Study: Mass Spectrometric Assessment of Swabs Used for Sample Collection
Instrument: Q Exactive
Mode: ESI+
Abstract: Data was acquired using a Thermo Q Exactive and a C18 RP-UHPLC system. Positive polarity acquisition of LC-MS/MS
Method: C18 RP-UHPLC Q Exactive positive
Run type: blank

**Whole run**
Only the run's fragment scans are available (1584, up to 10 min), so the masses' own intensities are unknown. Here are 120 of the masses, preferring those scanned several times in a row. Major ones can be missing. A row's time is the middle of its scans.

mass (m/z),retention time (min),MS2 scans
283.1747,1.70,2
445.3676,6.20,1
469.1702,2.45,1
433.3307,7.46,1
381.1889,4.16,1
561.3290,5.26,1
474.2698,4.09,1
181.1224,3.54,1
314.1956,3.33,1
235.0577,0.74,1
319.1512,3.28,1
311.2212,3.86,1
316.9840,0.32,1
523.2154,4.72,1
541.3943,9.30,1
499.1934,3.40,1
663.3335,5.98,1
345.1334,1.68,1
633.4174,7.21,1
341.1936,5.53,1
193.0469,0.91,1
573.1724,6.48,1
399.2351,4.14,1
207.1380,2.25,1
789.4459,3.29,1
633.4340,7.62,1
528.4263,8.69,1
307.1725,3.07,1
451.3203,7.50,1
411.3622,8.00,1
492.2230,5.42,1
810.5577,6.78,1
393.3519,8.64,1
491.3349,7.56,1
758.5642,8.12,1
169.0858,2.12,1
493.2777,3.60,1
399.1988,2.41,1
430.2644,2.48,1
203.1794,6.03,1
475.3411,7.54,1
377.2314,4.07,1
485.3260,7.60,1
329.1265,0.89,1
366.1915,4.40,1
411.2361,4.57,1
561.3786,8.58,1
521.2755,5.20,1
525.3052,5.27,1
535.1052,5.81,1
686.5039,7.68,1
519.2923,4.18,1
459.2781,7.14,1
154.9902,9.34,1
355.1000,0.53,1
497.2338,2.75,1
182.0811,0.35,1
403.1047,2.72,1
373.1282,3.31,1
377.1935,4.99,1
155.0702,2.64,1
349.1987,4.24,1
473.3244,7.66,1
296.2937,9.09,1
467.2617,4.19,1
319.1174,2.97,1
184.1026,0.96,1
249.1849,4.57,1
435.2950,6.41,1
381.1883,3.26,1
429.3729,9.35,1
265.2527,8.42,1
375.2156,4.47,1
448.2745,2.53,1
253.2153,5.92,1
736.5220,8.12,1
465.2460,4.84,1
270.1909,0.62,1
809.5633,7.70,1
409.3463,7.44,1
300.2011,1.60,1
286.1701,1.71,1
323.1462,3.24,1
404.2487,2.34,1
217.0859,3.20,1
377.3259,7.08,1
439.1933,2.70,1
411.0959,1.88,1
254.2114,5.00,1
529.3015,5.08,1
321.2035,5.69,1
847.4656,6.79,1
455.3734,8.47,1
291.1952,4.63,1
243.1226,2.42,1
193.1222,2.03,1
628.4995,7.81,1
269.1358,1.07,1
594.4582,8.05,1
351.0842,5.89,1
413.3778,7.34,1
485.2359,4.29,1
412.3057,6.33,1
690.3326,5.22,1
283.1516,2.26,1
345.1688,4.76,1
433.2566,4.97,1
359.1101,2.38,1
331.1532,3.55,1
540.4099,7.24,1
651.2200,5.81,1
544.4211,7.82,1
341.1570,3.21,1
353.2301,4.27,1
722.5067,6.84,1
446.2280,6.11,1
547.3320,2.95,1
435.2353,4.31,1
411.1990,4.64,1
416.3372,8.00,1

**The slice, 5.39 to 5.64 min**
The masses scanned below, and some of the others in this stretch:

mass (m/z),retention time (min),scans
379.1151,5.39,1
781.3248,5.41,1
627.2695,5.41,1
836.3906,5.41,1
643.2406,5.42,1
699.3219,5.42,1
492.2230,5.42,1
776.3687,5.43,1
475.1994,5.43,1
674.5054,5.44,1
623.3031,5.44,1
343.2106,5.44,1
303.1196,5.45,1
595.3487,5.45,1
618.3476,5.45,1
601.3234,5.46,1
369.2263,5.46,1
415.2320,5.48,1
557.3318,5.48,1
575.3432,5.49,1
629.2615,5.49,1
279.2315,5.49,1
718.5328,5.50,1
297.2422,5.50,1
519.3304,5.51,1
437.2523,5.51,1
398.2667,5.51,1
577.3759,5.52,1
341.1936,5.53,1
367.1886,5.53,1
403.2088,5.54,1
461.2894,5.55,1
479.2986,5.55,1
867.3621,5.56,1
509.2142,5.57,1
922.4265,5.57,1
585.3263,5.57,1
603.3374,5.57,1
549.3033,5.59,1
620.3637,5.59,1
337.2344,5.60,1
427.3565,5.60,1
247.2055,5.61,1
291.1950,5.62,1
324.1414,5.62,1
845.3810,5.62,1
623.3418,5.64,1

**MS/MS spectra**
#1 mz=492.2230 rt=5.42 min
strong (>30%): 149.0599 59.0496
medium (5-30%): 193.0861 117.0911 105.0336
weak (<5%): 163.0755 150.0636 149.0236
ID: C25H34NO9+; most likely C25H30O9 as [M+NH4]+. No structure assigned. Confidence 0.98.
Annotated peaks:
- 59.0496 = C3H7O+
- 105.0336 = C7H5O+
- 117.0911 = C6H13O2+
- 149.0599 = C9H9O2+
- 163.0755 = C10H11O2+
- 193.0861 = C11H13O3+

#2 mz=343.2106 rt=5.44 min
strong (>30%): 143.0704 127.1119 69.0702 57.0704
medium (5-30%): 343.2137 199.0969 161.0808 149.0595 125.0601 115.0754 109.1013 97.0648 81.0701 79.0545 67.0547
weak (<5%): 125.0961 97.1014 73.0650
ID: Ion formula C18H31O6+; adduct and structure open. Confidence 0.94.
Annotated peaks:
- 57.0704 = C4H9+
- 67.0547 = C5H7+
- 69.0702 = C5H9+
- 73.0650 = C4H9O+
- 79.0545 = C6H7+
- 81.0701 = C6H9+
- 97.0648 = C6H9O+
- 97.1014 = C7H13+
- 109.1013 = C8H13+
- 115.0754 = C6H11O2+
- 125.0601 = C7H9O2+
- 125.0961 = C8H13O+
- 127.1119 = C8H15O+
- 143.0704 = C7H11O3+
- 149.0595 = C9H9O2+
- 161.0808 = C7H13O4+
- 199.0969 = C10H15O4+
- 343.2137 = precursor

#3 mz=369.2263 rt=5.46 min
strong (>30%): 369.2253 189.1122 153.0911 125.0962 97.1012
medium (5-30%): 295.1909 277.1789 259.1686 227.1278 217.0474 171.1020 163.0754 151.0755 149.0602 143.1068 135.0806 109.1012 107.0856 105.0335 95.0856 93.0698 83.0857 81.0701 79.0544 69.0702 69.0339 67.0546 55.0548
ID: Ion formula C20H33O6+; adduct and structure open. Confidence 0.98.
Annotated peaks:
- 55.0548 = C4H7+
- 67.0546 = C5H7+
- 69.0339 = C4H5O+
- 69.0702 = C5H9+
- 79.0544 = C6H7+
- 81.0701 = C6H9+
- 83.0857 = C6H11+
- 93.0698 = C7H9+
- 95.0856 = C7H11+
- 97.1012 = C7H13+
- 105.0335 = C7H5O+
- 107.0856 = C8H11+
- 109.1012 = C8H13+
- 125.0962 = C8H13O+
- 135.0806 = C9H11O+
- 143.1068 = C8H15O2+
- 149.0602 = C9H9O2+
- 151.0755 = C9H11O2+
- 153.0911 = C9H13O2+
- 163.0754 = C10H11O2+
- 171.1020 = C9H15O3+
- 189.1122 = C9H17O4+
- 227.1278 = C12H19O4+
- 259.1686 = C17H23O2+
- 277.1789 = C17H25O3+ (C3H8O3 lost)
- 295.1909 = C17H27O4+ (C3H6O2 lost)
- 369.2253 = precursor

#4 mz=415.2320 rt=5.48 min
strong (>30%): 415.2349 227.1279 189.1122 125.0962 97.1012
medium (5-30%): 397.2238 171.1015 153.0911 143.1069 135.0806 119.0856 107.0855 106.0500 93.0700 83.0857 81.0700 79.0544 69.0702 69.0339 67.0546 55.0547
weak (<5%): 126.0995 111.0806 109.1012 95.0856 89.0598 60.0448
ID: Ion formula C21H35O8+; adduct and structure open. Confidence 0.94.
Annotated peaks:
- 55.0547 = C4H7+
- 67.0546 = C5H7+
- 69.0339 = C4H5O+
- 69.0702 = C5H9+
- 79.0544 = C6H7+
- 81.0700 = C6H9+
- 83.0857 = C6H11+
- 93.0700 = C7H9+
- 97.1012 = C7H13+
- 107.0855 = C8H11+
- 109.1012 = C8H13+
- 111.0806 = C7H11O+
- 119.0856 = C9H11+
- 125.0962 = C8H13O+
- 135.0806 = C9H11O+
- 143.1069 = C8H15O2+
- 153.0911 = C9H13O2+
- 171.1015 = C9H15O3+
- 189.1122 = C9H17O4+
- 227.1279 = C12H19O4+
- 397.2238 = C21H33O7+ (H2O lost)
- 415.2349 = precursor

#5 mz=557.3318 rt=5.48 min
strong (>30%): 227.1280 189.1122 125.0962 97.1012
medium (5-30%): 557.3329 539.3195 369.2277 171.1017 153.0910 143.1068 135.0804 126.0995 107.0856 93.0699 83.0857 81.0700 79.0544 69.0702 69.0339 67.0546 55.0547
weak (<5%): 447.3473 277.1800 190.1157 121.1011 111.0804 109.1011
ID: Ion formula C29H49O10+; adduct and structure open. Confidence 0.91.
Annotated peaks:
- 55.0547 = C4H7+
- 67.0546 = C5H7+
- 69.0339 = C4H5O+
- 69.0702 = C5H9+
- 79.0544 = C6H7+
- 81.0700 = C6H9+
- 83.0857 = C6H11+
- 93.0699 = C7H9+
- 97.1012 = C7H13+
- 107.0856 = C8H11+
- 125.0962 = C8H13O+
- 135.0804 = C9H11O+
- 143.1068 = C8H15O2+
- 153.0910 = C9H13O2+
- 171.1017 = C9H15O3+
- 189.1122 = C9H17O4+
- 227.1280 = C12H19O4+
- 369.2277 = C20H33O6+
- 539.3195 = C29H47O9+ (H2O lost)
- 557.3329 = precursor

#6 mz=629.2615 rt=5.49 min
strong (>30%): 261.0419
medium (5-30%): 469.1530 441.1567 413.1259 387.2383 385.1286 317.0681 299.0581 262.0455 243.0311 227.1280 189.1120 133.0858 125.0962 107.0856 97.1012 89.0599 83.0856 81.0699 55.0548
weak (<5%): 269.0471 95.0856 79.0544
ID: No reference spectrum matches. No formula scored well. Low-mass fragments fit 133.0858 C6H13O3+, 125.0962 C8H13O+, 107.0856 C8H11+, 97.1012 C7H13+, 89.0599 C4H9O2+, 83.0856 C6H11+, 81.0699 C6H9+, 55.0548 C4H7+.

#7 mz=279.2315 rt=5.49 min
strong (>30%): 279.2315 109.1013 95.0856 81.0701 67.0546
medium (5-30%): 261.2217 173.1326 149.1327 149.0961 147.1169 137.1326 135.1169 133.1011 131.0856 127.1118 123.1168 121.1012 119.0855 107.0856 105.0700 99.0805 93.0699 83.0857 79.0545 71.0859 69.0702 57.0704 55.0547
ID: Ion formula C18H31O2+; adduct and structure open. Confidence 1.00. Class: Fatty Acyls.
Annotated peaks:
- 55.0547 = C4H7+
- 57.0704 = C4H9+
- 67.0546 = C5H7+
- 69.0702 = C5H9+
- 71.0859 = C5H11+
- 79.0545 = C6H7+
- 81.0701 = C6H9+
- 83.0857 = C6H11+
- 93.0699 = C7H9+
- 95.0856 = C7H11+
- 99.0805 = C6H11O+
- 105.0700 = C8H9+
- 107.0856 = C8H11+
- 109.1013 = C8H13+
- 119.0855 = C9H11+
- 121.1012 = C9H13+
- 123.1168 = C9H15+
- 127.1118 = C8H15O+
- 131.0856 = C10H11+
- 133.1011 = C10H13+
- 135.1169 = C10H15+
- 137.1326 = C10H17+
- 147.1169 = C11H15+
- 149.0961 = C10H13O+
- 149.1327 = C11H17+
- 261.2217 = C18H29O+ (H2O lost)
- 279.2315 = precursor

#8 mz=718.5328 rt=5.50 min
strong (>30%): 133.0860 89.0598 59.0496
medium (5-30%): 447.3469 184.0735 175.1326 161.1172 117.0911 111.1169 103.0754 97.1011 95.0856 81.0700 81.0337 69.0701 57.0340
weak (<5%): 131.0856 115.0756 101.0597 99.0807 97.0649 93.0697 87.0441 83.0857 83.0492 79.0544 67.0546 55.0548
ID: Ion formula probably C35H76NO13+. This scan alone may not settle the call. Confidence 0.69.
Annotated peaks:
- 55.0548 = C4H7+
- 57.0340 = C3H5O+
- 59.0496 = C3H7O+
- 69.0701 = C5H9+
- 79.0544 = C6H7+
- 81.0337 = C5H5O+
- 81.0700 = C6H9+
- 83.0492 = C5H7O+
- 83.0857 = C6H11+
- 87.0441 = C4H7O2+
- 89.0598 = C4H9O2+
- 95.0856 = C7H11+
- 97.1011 = C7H13+
- 99.0807 = C6H11O+
- 101.0597 = C5H9O2+
- 103.0754 = C5H11O2+
- 111.1169 = C8H15+
- 115.0756 = C6H11O2+
- 117.0911 = C6H13O2+
- 131.0856 = C10H11+
- 133.0860 = C6H13O3+
- 161.1172 = C8H17O3+
- 175.1326 = C9H19O3+
Structure candidates for C35H72O13 [M+NH4]+, most likely first:
- CCCCCCCCCCCOCCOCCOCCOCCOCCOCCOCCOCCOCCOCCOCCOCCO: 0.15
- not listed: 0.85

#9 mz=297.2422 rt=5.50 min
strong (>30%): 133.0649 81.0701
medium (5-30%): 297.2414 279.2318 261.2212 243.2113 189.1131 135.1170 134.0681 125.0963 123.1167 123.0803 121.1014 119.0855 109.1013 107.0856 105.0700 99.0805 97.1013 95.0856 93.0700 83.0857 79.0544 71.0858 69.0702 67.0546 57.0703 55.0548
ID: Ion formula C18H33O3+; adduct and structure open. Confidence 1.00.
Annotated peaks:
- 55.0548 = C4H7+
- 57.0703 = C4H9+
- 67.0546 = C5H7+
- 69.0702 = C5H9+
- 71.0858 = C5H11+
- 79.0544 = C6H7+
- 81.0701 = C6H9+
- 83.0857 = C6H11+
- 93.0700 = C7H9+
- 95.0856 = C7H11+
- 97.1013 = C7H13+
- 99.0805 = C6H11O+
- 105.0700 = C8H9+
- 107.0856 = C8H11+
- 109.1013 = C8H13+
- 119.0855 = C9H11+
- 121.1014 = C9H13+
- 123.0803 = C8H11O+
- 123.1167 = C9H15+
- 125.0963 = C8H13O+
- 133.0649 = C9H9O+
- 135.1170 = C10H15+
- 243.2113 = C18H27+ (3 H2O lost)
- 261.2212 = C18H29O+ (2 H2O lost)
- 279.2318 = C18H31O2+ (H2O lost)
- 297.2414 = precursor

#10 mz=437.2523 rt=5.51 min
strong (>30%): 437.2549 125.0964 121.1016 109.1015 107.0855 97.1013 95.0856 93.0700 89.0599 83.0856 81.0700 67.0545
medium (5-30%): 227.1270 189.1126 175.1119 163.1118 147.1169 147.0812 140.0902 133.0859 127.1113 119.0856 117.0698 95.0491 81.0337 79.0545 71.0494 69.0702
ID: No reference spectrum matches. Candidate ion formulas, none certain: C24H37O7+, score 0.78. The first would be C24H36O7 as [M+H]+. Under C24H37O7+: assigned ions: 227.1270 C12H19O4+, 189.1126 C9H17O4+, 175.1119 C12H15O+, 163.1118 C11H15O+, 147.1169 C11H15+, 147.0812 C10H11O+, 127.1113 C8H15O+, 125.0964 C8H13O+, 121.1016 C9H13+, 119.0856 C9H11+, 117.0698 C9H9+, 109.1015 C8H13+, 107.0855 C8H11+, 97.1013 C7H13+, 95.0856 C7H11+, 95.0491 C6H7O+, 93.0700 C7H9+, 83.0856 C6H11+, 81.0700 C6H9+, 81.0337 C5H5O+, 79.0545 C6H7+, 71.0494 C4H7O+, 69.0702 C5H9+, 67.0545 C5H7+.

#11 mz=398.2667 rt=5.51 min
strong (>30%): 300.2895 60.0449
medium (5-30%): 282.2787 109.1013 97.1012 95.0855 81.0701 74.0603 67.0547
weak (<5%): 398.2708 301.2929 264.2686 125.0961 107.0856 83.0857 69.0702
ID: C18H40NO6P, [M+H]+: SPBP 18:0;O3 or an isomer (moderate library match).
Annotated peaks:
- 60.0449 = C2H6NO+
- 74.0603 = C3H8NO+
- 300.2895 = C18H38NO2+ (H3PO4 lost)
- 398.2708 = precursor

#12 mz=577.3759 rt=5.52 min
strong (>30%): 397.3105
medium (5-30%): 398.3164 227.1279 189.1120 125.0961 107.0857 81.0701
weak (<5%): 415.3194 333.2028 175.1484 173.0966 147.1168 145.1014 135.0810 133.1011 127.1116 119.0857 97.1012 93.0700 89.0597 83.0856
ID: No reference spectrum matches. No formula scored well. Low-mass fragments fit 125.0961 C8H13O+, 107.0857 C8H11+, 81.0701 C6H9+.

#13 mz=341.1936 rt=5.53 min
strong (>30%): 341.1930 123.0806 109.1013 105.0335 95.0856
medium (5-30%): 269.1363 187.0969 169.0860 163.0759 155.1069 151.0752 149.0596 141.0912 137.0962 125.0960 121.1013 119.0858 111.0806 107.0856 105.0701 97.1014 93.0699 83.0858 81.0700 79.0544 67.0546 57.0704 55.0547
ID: C16H30NaO6+; most likely C16H30O6 as [M+Na]+. No structure assigned. Confidence 0.76.
Annotated peaks:
- 55.0547 = C4H7+
- 57.0704 = C4H9+
- 67.0546 = C5H7+
- 79.0544 = C6H7+
- 81.0700 = C6H9+
- 83.0858 = C6H11+
- 93.0699 = C7H9+
- 95.0856 = C7H11+
- 97.1014 = C7H13+
- 105.0335 = C7H5O+
- 105.0701 = C8H9+
- 107.0856 = C8H11+
- 109.1013 = C8H13+
- 111.0806 = C7H11O+
- 119.0858 = C9H11+
- 121.1013 = C9H13+
- 123.0806 = C8H11O+
- 125.0960 = C8H13O+
- 137.0962 = C9H13O+
- 141.0912 = C8H13O2+
- 149.0596 = C9H9O2+
- 151.0752 = C9H11O2+
- 155.1069 = C9H15O2+
- 163.0759 = C10H11O2+
- 169.0860 = C9H13O3+
- 187.0969 = C9H15O4+
- 269.1363 = C12H22NaO5+ (C4H8O lost)
- 341.1930 = precursor

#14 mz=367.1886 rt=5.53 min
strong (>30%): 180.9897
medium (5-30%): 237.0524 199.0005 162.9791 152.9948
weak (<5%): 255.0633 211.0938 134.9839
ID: C16H32O7P+; most likely C16H31O7P as [M+H]+. No structure assigned. Confidence 0.94.
Annotated peaks:
- 152.9948 = C3H6O5P+
- 162.9791 = C4H4O5P+
- 180.9897 = C4H6O6P+
- 199.0005 = C4H8O7P+
- 237.0524 = C8H14O6P+
- 255.0633 = C8H16O7P+
Structure candidates for C16H31O7P [M+H]+, most likely first:
- CCCCOC(=O)CC(C(=O)O)P(=O)(OCCCC)OCCCC (in silico): 0.07
- CCCCOC(=O)CC(C(=O)OCCCC)P(=O)(OCC)OCC (in silico): 0.05
- not listed: 0.88

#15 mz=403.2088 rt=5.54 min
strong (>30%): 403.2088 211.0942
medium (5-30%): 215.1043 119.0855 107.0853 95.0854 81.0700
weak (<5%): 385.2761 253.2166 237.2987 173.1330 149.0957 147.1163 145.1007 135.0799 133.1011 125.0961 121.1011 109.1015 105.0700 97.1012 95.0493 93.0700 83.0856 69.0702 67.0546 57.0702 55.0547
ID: C21H32NaO6+; most likely C21H32O6 as [M+Na]+. No structure assigned. Confidence 0.90.
Annotated peaks:
- 55.0547 = C4H7+
- 69.0702 = C5H9+
- 81.0700 = C6H9+
- 83.0856 = C6H11+
- 93.0700 = C7H9+
- 95.0854 = C7H11+
- 97.1012 = C7H13+
- 105.0700 = C8H9+
- 107.0853 = C8H11+
- 109.1015 = C8H13+
- 119.0855 = C9H11+
- 121.1011 = C9H13+
- 125.0961 = C8H13O+
- 133.1011 = C10H13+
- 149.0957 = C10H13O+
- 211.0942 = C9H16NaO4+
- 215.1043 = C12H16NaO2+
- 403.2088 = precursor

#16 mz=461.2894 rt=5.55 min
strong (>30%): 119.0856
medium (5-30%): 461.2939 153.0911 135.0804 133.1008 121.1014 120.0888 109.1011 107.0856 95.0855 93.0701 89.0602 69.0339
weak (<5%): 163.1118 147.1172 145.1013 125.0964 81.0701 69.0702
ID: Ion formula C27H41O6+; adduct and structure open. Confidence 0.97.
Annotated peaks:
- 69.0339 = C4H5O+
- 93.0701 = C7H9+
- 95.0855 = C7H11+
- 107.0856 = C8H11+
- 109.1011 = C8H13+
- 119.0856 = C9H11+
- 121.1014 = C9H13+
- 133.1008 = C10H13+
- 135.0804 = C9H11O+
- 153.0911 = C9H13O2+
- 461.2939 = precursor

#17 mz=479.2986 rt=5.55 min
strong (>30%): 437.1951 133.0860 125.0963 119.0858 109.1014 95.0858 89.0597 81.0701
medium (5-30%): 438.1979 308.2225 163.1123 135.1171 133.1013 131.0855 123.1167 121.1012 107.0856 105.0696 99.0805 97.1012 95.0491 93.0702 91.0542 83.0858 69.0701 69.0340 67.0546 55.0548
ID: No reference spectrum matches. No formula scored well. Low-mass fragments fit 163.1123 C11H15O+, 135.1171 C10H15+, 133.1013 C10H13+, 133.0860 C6H13O3+, 131.0855 C10H11+, 125.0963 C8H13O+, 123.1167 C9H15+, 121.1012 C9H13+, 119.0858 C9H11+, 109.1014 C8H13+, 107.0856 C8H11+, 105.0696 C8H9+, 99.0805 C6H11O+, 97.1012 C7H13+, 95.0858 C7H11+, 95.0491 C6H7O+, 93.0702 C7H9+, 91.0542 C7H7+, 89.0597 C4H9O2+, 83.0858 C6H11+, 81.0701 C6H9+, 69.0701 C5H9+, 69.0340 C4H5O+, 67.0546 C5H7+, 55.0548 C4H7+. Commonly read as 133.0860 (polyethylene glycol unit), 91.0542 (benzyl or tropylium), 89.0597 (polyethylene glycol unit), though other structures fit.

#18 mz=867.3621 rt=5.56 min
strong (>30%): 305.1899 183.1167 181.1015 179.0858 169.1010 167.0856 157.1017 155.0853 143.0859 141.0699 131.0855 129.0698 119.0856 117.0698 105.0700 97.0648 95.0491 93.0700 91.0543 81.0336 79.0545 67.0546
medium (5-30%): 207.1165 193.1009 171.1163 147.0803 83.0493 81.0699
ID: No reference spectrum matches. No formula scored well. Low-mass fragments fit 171.1163 C13H15+, 169.1010 C13H13+, 157.1017 C12H13+, 155.0853 C12H11+, 143.0859 C11H11+, 141.0699 C11H9+, 131.0855 C10H11+, 129.0698 C10H9+, 119.0856 C9H11+, 117.0698 C9H9+, 105.0700 C8H9+, 97.0648 C6H9O+, 95.0491 C6H7O+, 93.0700 C7H9+, 91.0543 C7H7+, 83.0493 C5H7O+, 81.0699 C6H9+, 81.0336 C5H5O+, 79.0545 C6H7+, 67.0546 C5H7+. Commonly read as 91.0543 (benzyl or tropylium), though other structures fit.

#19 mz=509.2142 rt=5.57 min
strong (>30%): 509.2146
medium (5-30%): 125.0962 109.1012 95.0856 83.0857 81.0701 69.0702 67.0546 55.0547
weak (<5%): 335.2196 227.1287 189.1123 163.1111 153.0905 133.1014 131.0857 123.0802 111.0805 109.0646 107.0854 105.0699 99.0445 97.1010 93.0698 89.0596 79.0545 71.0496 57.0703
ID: Formula only (level 4): C27H34O8, [M+Na]+.
Annotated peaks:
- 55.0547 = C4H7+
- 57.0703 = C4H9+
- 67.0546 = C5H7+
- 69.0702 = C5H9+
- 71.0496 = C4H7O+
- 79.0545 = C6H7+
- 81.0701 = C6H9+
- 83.0857 = C6H11+
- 93.0698 = C7H9+
- 95.0856 = C7H11+
- 97.1010 = C7H13+
- 99.0445 = C5H7O2+
- 105.0699 = C8H9+
- 107.0854 = C8H11+
- 109.0646 = C7H9O+
- 109.1012 = C8H13+
- 111.0805 = C7H11O+
- 123.0802 = C8H11O+
- 125.0962 = C8H13O+
- 131.0857 = C10H11+
- 133.1014 = C10H13+
- 153.0905 = C9H13O2+
- 163.1111 = C11H15O+
- 189.1123 = C9H17O4+
- 227.1287 = C12H19O4+
- 509.2146 = precursor

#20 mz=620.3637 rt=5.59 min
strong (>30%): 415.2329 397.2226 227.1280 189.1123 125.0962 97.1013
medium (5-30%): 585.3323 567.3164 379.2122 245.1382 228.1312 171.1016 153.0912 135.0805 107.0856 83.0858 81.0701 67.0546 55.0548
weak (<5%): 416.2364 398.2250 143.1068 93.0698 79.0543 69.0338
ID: Ion formula probably C30H54NO12+.
Annotated peaks:
- 55.0548 = C4H7+
- 67.0546 = C5H7+
- 79.0543 = C6H7+
- 81.0701 = C6H9+
- 83.0858 = C6H11+
- 97.1013 = C7H13+
- 107.0856 = C8H11+
- 125.0962 = C8H13O+
- 135.0805 = C9H11O+
- 153.0912 = C9H13O2+
- 171.1016 = C9H15O3+
- 189.1123 = C9H17O4+
- 227.1280 = C12H19O4+
- 245.1382 = C12H21O5+
- 397.2226 = C21H33O7+
- 415.2329 = C21H35O8+
- 567.3164 = C30H47O10+ (2 H2O + NH3 lost)

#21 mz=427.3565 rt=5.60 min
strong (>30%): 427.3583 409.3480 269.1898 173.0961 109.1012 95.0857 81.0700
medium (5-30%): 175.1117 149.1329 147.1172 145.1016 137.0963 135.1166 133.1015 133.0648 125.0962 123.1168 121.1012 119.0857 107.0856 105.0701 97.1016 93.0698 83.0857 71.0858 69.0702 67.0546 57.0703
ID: Formula only (level 4): ion C29H47O2+; adduct uncertain.
Annotated peaks:
- 57.0703 = C4H9+
- 67.0546 = C5H7+
- 69.0702 = C5H9+
- 71.0858 = C5H11+
- 81.0700 = C6H9+
- 83.0857 = C6H11+
- 93.0698 = C7H9+
- 95.0857 = C7H11+
- 97.1016 = C7H13+
- 105.0701 = C8H9+
- 107.0856 = C8H11+
- 109.1012 = C8H13+
- 119.0857 = C9H11+
- 121.1012 = C9H13+
- 123.1168 = C9H15+
- 125.0962 = C8H13O+
- 133.0648 = C9H9O+
- 133.1015 = C10H13+
- 135.1166 = C10H15+
- 137.0963 = C9H13O+
- 145.1016 = C11H13+
- 147.1172 = C11H15+
- 149.1329 = C11H17+
- 173.0961 = C12H13O+
- 175.1117 = C12H15O+
- 269.1898 = C19H25O+
- 409.3480 = C29H45O+ (H2O lost)
- 427.3583 = precursor

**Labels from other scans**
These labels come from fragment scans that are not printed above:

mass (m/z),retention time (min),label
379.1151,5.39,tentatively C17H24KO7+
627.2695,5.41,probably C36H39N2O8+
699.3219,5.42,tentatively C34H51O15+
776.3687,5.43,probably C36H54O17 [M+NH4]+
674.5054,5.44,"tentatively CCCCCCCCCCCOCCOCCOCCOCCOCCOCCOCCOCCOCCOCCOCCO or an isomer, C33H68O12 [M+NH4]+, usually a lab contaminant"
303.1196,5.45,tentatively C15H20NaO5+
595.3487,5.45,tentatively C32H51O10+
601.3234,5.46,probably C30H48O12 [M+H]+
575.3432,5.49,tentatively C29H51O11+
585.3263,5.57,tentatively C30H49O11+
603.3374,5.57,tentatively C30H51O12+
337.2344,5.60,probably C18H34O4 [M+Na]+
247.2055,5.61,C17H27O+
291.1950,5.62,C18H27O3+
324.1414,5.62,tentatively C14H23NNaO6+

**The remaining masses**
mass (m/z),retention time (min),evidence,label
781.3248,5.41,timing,probably [M+Na]+ of the molecule that gives 776.3687 (C36H54O17)
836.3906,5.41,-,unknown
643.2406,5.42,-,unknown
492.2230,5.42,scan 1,probably C25H30O9 [M+NH4]+
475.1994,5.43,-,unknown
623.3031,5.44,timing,probably [M+Na]+ of the molecule that gives 601.3234 (C30H48O12)
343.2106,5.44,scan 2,C18H31O6+
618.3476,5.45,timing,probably [M+NH4]+ of the molecule that gives 601.3234 (C30H48O12)
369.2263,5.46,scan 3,C20H33O6+
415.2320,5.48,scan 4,C21H35O8+
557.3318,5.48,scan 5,C29H49O10+
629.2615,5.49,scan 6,unknown
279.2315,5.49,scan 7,C18H31O2+
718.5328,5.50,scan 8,"tentatively C35H76NO13+, in a PEG-type series, so probably a contaminant"
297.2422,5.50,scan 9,C18H33O3+
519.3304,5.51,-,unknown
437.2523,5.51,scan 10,unknown
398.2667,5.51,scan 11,"tentatively SPBP 18:0;O3 or an isomer, C18H40NO6P [M+H]+"
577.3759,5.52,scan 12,unknown
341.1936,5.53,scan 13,probably C16H30O6 [M+Na]+
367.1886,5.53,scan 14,probably C16H31O7P [M+H]+
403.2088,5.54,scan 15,probably C21H32O6 [M+Na]+
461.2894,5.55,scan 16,C27H41O6+
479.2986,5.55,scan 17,unknown
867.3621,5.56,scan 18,unknown
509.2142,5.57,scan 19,probably C27H34O8 [M+Na]+
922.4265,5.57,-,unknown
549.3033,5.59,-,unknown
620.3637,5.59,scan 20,tentatively C30H54NO12+
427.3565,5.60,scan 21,C29H47O2+
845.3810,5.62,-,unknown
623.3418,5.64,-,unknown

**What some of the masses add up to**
- At 5.43 min, 2 masses probably come from one molecule, C36H54O17: 776.3687 [M+NH4]+ and 781.3248 [M+Na]+.
- At 5.46 min, 3 masses probably come from one molecule, C30H48O12: 601.3234 [M+H]+, 623.3031 [M+Na]+ and 618.3476 [M+NH4]+.